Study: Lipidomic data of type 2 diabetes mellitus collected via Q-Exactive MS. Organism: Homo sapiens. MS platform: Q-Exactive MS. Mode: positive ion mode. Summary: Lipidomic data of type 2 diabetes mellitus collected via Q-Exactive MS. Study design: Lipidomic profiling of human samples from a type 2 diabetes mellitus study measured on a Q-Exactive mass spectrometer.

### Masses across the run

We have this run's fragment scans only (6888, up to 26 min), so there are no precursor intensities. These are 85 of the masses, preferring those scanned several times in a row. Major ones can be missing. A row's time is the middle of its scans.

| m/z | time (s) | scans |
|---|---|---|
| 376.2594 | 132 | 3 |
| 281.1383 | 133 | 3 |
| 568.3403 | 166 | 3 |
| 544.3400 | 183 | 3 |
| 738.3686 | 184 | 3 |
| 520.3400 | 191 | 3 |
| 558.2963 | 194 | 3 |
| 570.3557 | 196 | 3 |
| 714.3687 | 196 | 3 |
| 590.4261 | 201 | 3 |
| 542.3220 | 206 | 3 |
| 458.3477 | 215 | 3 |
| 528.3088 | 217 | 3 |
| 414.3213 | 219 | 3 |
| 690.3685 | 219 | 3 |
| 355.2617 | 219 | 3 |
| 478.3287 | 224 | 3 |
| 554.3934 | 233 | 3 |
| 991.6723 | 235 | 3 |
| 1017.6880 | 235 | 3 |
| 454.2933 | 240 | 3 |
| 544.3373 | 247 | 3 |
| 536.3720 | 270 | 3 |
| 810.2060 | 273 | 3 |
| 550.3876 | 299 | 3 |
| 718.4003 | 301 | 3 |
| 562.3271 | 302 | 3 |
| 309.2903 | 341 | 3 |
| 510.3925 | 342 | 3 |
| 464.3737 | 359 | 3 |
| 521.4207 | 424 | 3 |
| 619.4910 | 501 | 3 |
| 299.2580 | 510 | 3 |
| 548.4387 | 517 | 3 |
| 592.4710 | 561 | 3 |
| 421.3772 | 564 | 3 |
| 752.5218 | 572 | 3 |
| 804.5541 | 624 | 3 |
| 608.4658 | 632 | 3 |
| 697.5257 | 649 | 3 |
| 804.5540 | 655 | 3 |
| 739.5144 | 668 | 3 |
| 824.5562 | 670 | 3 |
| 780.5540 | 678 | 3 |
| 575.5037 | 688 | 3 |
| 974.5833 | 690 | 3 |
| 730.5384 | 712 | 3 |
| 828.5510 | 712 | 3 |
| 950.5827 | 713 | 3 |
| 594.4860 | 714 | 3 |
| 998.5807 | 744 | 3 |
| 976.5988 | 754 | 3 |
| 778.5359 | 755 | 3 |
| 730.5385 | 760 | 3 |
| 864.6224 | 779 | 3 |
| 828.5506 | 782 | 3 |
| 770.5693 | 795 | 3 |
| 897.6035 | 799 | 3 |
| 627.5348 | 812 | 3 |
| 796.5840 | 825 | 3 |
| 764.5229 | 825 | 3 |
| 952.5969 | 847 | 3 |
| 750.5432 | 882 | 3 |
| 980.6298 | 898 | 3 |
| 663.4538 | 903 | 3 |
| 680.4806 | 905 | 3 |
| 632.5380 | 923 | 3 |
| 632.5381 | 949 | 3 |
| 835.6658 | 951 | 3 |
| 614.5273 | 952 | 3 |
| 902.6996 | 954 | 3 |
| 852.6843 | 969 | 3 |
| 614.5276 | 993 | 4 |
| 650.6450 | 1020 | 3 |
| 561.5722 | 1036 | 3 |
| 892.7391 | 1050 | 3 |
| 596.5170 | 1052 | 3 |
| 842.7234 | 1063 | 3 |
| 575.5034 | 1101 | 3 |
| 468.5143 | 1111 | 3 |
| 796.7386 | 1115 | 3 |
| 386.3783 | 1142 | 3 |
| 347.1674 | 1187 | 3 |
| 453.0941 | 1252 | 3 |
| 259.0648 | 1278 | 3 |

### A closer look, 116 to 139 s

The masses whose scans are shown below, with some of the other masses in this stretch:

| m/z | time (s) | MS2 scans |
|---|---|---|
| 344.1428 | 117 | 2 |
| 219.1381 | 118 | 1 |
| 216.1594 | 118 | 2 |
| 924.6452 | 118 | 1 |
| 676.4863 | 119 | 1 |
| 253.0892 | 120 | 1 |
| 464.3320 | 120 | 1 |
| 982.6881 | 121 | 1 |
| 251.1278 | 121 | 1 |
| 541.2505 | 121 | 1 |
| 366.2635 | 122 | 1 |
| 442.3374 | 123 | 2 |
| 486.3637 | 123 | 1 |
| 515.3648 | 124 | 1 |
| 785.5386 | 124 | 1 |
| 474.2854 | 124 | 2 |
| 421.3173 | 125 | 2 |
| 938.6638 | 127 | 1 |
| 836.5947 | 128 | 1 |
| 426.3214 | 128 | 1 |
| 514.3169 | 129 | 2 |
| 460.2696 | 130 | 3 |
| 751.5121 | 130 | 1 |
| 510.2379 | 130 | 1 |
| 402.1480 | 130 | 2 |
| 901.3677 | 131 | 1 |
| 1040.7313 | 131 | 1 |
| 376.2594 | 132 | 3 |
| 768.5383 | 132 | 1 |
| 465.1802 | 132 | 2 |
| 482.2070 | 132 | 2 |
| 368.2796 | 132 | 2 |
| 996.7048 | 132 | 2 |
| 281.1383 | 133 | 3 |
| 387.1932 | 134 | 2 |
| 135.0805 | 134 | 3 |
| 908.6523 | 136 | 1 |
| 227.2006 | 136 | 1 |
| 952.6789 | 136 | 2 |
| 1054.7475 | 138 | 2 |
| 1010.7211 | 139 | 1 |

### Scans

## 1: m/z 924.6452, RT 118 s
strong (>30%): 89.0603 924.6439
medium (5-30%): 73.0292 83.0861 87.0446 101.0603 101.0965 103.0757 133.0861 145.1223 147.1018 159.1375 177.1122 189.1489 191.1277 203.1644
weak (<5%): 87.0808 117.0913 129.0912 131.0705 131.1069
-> Tentative composition C44H94NO18+.
Peaks:
- 924.6439 = C44H94NO18+ (precursor)
- 203.1644 = C11H23O3+
- 191.1277 = C9H19O4+
- 189.1489 = C10H21O3+
- 177.1122 = C8H17O4+
- 147.1018 = C7H15O3+
- 145.1223 = C8H17O2+
- 133.0861 = C6H13O3+
- 131.1069 = C7H15O2+
- 131.0705 = C6H11O3+
- 129.0912 = C7H13O2+
- 117.0913 = C6H13O2+
- 103.0757 = C5H11O2+
- 101.0965 = C6H13O+
- 101.0603 = C5H9O2+
- 89.0603 = C4H9O2+
- 87.0808 = C5H11O+
- 87.0446 = C4H7O2+
- 83.0861 = C6H11+
- 73.0292 = C3H5O2+

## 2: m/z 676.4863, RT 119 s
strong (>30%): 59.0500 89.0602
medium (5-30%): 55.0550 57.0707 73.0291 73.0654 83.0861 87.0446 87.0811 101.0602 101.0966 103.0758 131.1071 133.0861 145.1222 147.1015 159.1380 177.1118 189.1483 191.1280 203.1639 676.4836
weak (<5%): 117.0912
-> Likely formula C32H66O13 ([M+NH4]+, ion C32H70NO13+). Likely class: Organooxygen compounds.
Peaks:
- 676.4836 = C32H70NO13+ (precursor)
- 191.1280 = C9H19O4+
- 189.1483 = C10H21O3+
- 159.1380 = C9H19O2+
- 147.1015 = C7H15O3+
- 145.1222 = C8H17O2+
- 133.0861 = C6H13O3+
- 131.1071 = C7H15O2+
- 117.0912 = C6H13O2+
- 103.0758 = C5H11O2+
- 101.0966 = C6H13O+
- 101.0602 = C5H9O2+
- 89.0602 = C4H9O2+
- 87.0811 = C5H11O+
- 87.0446 = C4H7O2+
- 83.0861 = C6H11+
- 73.0654 = C4H9O+
- 73.0291 = C3H5O2+
- 59.0500 = C3H7O+
- 57.0707 = C4H9+
- 55.0550 = C4H7+

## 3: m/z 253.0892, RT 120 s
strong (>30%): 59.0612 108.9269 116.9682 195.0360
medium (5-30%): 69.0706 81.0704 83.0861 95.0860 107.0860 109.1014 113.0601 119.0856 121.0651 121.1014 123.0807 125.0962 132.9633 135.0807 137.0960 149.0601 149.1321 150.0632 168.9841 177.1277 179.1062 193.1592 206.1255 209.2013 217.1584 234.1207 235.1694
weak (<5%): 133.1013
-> Small ions: 135.0807 C9H11O+, 125.0962 C8H13O+, 123.0807 C8H11O+, 121.1014 C9H13+, 121.0651 C8H9O+, 119.0856 C9H11+, 113.0601 C6H9O2+, 109.1014 C8H13+, 107.0860 C8H11+, 95.0860 C7H11+, 83.0861 C6H11+, 81.0704 C6H9+, 69.0706 C5H9+.

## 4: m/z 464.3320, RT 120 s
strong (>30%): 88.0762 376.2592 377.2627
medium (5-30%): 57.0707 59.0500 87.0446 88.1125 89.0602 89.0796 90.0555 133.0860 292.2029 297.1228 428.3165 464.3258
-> Small ions: 133.0860 C6H13O3+, 90.0555 C3H8NO2+, 89.0602 C4H9O2+, 88.1125 C5H14N+, 88.0762 C4H10NO+, 87.0446 C4H7O2+.

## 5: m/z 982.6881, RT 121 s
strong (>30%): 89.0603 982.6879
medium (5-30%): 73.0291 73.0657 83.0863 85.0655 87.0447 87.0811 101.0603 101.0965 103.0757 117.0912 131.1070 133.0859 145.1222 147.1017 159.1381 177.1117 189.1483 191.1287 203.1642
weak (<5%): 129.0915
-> Small ions: 159.1381 C9H19O2+, 147.1017 C7H15O3+, 131.1070 C7H15O2+, 117.0912 C6H13O2+, 103.0757 C5H11O2+, 101.0965 C6H13O+, 101.0603 C5H9O2+, 89.0603 C4H9O2+, 87.0811 C5H11O+, 87.0447 C4H7O2+, 85.0655 C5H9O+, 83.0863 C6H11+, 73.0291 C3H5O2+.

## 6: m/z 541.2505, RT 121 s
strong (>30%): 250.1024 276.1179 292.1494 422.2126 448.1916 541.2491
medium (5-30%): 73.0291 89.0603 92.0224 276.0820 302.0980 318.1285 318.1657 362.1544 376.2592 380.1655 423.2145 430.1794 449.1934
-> [M+H]+ of C33H33FN2O4, probably atorvastatin lactone, CC(C)c1c(C(=O)Nc2ccccc2)c(-c2ccccc2)c(-c2ccc(F)cc2)n1CCC1CC(O)CC(=O)O1. Likely class: Pyrroles.
Ranked candidates for C33H33FN2O4 [M+H]+:
- atorvastatin lactone, CC(C)c1c(C(=O)Nc2ccccc2)c(-c2ccccc2)c(-c2ccc(F)cc2)n1CCC1CC(O)CC(=O)O1, p=0.75
- CC(C)c1c(C(=O)Nc2ccccc2)c(-c2ccccc2)c(-c2ccc(F)cc2)n1CCC(O)CC=CC(=O)O, p=0.09
- something else, p=0.16
Peaks:
- 541.2491 = C33H34FN2O4+ (precursor)
- 448.1916 = C30H26NO3+ loss of C3H8FNO
- 422.2126 = C29H28NO2+
- 380.1655 = C26H22NO2+
- 362.1544 = C26H20NO+
- 318.1657 = C22H21FN+
- 318.1285 = C24H16N+
- 73.0291 = C3H5O2+

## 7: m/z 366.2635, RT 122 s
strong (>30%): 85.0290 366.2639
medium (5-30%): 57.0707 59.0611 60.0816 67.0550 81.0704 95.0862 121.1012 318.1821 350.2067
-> Tentatively the lipid CAR 14:3 (C21H35NO4, [M+H]+).
Peaks:
- 366.2639 = C21H36NO4+ (precursor)
- 121.1012 = C9H13+
- 95.0862 = C7H11+
- 85.0290 = C4H5O2+
- 81.0704 = C6H9+
- 67.0550 = C5H7+
- 60.0816 = C3H10N+
- 57.0707 = C4H9+

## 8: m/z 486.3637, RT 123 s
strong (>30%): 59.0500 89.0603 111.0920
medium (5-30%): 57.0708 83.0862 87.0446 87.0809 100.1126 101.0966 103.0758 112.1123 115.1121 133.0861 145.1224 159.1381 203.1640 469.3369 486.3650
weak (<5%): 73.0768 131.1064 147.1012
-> Tentative composition C23H52NO9+.
Peaks:
- 486.3650 = C23H52NO9+ (precursor)
- 203.1640 = C11H23O3+
- 159.1381 = C9H19O2+
- 147.1012 = C7H15O3+
- 145.1224 = C8H17O2+
- 133.0861 = C6H13O3+
- 131.1064 = C7H15O2+
- 115.1121 = C7H15O+
- 103.0758 = C5H11O2+
- 101.0966 = C6H13O+
- 89.0603 = C4H9O2+
- 87.0809 = C5H11O+
- 87.0446 = C4H7O2+
- 83.0862 = C6H11+
- 59.0500 = C3H7O+
- 57.0708 = C4H9+

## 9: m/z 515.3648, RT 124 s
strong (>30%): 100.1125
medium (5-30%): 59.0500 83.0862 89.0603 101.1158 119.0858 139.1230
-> Small ions: 139.1230 C8H15N2+, 119.0858 C9H11+, 100.1125 C6H14N+, 89.0603 C4H9O2+, 83.0862 C6H11+.

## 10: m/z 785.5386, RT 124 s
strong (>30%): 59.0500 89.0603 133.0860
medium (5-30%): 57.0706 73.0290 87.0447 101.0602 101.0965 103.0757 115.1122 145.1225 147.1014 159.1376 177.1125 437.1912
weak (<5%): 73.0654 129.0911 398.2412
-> Small ions: 145.1225 C8H17O2+, 133.0860 C6H13O3+, 115.1122 C7H15O+, 103.0757 C5H11O2+, 101.0965 C6H13O+, 101.0602 C5H9O2+, 89.0603 C4H9O2+, 87.0447 C4H7O2+, 73.0290 C3H5O2+, 57.0706 C4H9+.

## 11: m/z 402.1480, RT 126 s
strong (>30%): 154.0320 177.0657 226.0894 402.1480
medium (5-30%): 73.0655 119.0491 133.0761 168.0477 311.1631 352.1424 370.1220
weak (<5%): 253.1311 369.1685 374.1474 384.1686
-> Ion formula C20H24N3O4S+; adduct and structure open. Likely class: Benzimidazoles.
Peaks:
- 402.1480 = C20H24N3O4S+ (precursor)
- 311.1631 = C18H21N3O2+•
- 177.0657 = C9H9N2O2+
- 168.0477 = C8H10NOS+
- 154.0320 = C7H8NOS+
- 133.0761 = C8H9N2+
- 119.0491 = C8H7O+
- 73.0655 = C4H9O+

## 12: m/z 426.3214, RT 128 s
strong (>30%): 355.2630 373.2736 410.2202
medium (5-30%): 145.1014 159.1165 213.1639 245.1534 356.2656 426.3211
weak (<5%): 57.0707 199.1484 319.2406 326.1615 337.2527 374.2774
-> Ion formula C24H44NO5+; adduct and structure open.

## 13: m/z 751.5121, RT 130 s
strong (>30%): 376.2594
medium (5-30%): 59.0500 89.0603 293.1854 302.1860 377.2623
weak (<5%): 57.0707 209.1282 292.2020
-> Tentative composition C42H67N6O6+.
Peaks:
- 59.0500 = C3H7O+
- 57.0707 = C4H9+

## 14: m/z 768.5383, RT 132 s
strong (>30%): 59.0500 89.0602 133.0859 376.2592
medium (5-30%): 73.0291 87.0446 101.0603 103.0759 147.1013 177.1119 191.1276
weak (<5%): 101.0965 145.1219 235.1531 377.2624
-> Tentatively CC(C)(C)C(=O)Nc1cc(NC(=O)C(C)(C)C)cc(NC(=O)C(C)(C)C)c1 (C21H33N3O3, [2M+NH4]+). Likely class: Benzene and substituted derivatives. This ion alone may not settle the call.
Peaks:
- 235.1531 = C7H19N6O3+
- 147.1013 = C7H15O3+
- 103.0759 = C5H11O2+
- 101.0965 = C6H13O+
- 101.0603 = C5H9O2+
- 87.0446 = C4H7O2+
- 73.0291 = C3H5O2+
- 59.0500 = C3H7O+

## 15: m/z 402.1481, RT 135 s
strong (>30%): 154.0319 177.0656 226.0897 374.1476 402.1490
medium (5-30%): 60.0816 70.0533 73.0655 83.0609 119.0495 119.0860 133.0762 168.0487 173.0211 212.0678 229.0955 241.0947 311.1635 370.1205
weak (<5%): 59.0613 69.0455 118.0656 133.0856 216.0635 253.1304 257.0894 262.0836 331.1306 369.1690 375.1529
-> Likely formula C20H23N3O4S ([M+H]+, ion C20H24N3O4S+). Likely class: Benzimidazoles.
Peaks:
- 402.1490 = C20H24N3O4S+ (precursor)
- 262.0836 = C12H12N3O4+
- 226.0897 = C11H16NO2S+
- 212.0678 = C8H10N3O4+
- 177.0656 = C9H9N2O2+
- 168.0487 = C8H10NOS+
- 154.0319 = C7H8NOS+
- 133.0762 = C8H9N2+
- 119.0860 = C9H11+
- 119.0495 = C8H7O+
- 118.0656 = C8H8N+
- 83.0609 = C4H7N2+
- 73.0655 = C4H9O+
- 69.0455 = C3H5N2+
- 60.0816 = C3H10N+
- 59.0613 = C2H7N2+

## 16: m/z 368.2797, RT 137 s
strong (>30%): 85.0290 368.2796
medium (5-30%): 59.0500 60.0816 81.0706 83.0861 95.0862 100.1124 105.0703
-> acylcarnitine; CAR 14:2; C21H37NO4; [M+H]+.
Peaks:
- 368.2796 = C21H38NO4+ (precursor)
- 105.0703 = C8H9+
- 100.1124 = C6H14N+
- 95.0862 = C7H11+
- 85.0290 = C4H5O2+
- 83.0861 = C6H11+
- 81.0706 = C6H9+
- 60.0816 = C3H10N+
- 59.0500 = C3H7O+

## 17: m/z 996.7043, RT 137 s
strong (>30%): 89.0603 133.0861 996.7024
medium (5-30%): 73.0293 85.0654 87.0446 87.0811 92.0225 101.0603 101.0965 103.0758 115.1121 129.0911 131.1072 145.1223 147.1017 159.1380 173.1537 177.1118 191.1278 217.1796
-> Small ions: 147.1017 C7H15O3+, 133.0861 C6H13O3+, 131.1072 C7H15O2+, 129.0911 C7H13O2+, 115.1121 C7H15O+, 103.0758 C5H11O2+, 101.0965 C6H13O+, 101.0603 C5H9O2+, 89.0603 C4H9O2+, 87.0811 C5H11O+, 87.0446 C4H7O2+, 85.0654 C5H9O+.

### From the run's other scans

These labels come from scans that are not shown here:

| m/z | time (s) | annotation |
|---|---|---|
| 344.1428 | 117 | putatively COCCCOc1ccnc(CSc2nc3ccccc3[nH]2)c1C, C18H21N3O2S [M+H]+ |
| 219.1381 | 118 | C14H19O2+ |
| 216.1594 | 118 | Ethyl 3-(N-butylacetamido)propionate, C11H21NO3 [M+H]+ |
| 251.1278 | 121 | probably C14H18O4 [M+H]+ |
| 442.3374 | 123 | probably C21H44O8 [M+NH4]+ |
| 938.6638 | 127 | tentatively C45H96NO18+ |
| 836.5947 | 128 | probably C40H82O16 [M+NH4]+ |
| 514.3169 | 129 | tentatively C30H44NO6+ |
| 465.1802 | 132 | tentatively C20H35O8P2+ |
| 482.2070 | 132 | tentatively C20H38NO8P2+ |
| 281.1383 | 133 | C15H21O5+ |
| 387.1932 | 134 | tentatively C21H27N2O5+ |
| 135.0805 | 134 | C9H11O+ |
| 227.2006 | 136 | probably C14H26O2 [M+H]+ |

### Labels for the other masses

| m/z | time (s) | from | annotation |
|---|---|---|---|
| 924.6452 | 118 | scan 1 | tentatively C44H94NO18+ |
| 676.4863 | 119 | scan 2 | probably C32H66O13 [M+NH4]+ |
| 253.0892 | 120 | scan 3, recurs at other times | unlabelled (perhaps background, or a peak's tail) |
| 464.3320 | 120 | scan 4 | unlabelled |
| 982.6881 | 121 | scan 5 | unlabelled |
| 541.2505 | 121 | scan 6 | likely atorvastatin lactone, C33H33FN2O4 [M+H]+ |
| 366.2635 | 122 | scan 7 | tentatively CAR 14:3, C21H35NO4 [M+H]+ |
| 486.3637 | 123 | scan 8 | tentatively C23H52NO9+ |
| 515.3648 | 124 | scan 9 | unlabelled |
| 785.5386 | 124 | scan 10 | unlabelled |
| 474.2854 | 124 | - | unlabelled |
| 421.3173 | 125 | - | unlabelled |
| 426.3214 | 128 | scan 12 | probably C24H44NO5+ |
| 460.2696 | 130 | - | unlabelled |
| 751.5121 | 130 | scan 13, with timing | probably [2M+H]+ of the molecule that gives 768.5383 (C21H33N3O3), usually a lab contaminant |
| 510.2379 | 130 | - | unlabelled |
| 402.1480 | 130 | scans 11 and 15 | probably C20H23N3O4S [M+H]+ |
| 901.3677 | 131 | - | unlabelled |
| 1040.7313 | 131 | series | likely an ethoxylated polymer, in a series 44.026 Da apart in neutral mass |
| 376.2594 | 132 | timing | probably [M+H]+ of the molecule that gives 768.5383 (C21H33N3O3), usually a lab contaminant |
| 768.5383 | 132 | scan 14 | tentatively CC(C)(C)C(=O)Nc1cc(NC(=O)C(C)(C)C)cc(NC(=O)C(C)(C)C)c1, C21H33N3O3 [2M+NH4]+, usually a lab contaminant |
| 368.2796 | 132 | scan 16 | CAR 14:2, C21H37NO4 [M+H]+ |
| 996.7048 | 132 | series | likely an ethoxylated polymer, in a series 44.026 Da apart in neutral mass |
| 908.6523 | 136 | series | likely an ethoxylated polymer, in a series 44.026 Da apart in neutral mass |
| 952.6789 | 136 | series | likely an ethoxylated polymer, in a series 44.026 Da apart in neutral mass |
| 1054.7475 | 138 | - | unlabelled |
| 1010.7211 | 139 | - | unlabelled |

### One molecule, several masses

- At 132 s, 3 masses probably come from one molecule, tentatively CC(C)(C)C(=O)Nc1cc(NC(=O)C(C)(C)C)cc(NC(=O)C(C)(C)C)c1 (C21H33N3O3), usually a lab contaminant: 768.5383 [2M+NH4]+, 376.2594 [M+H]+ and 751.5121 [2M+H]+.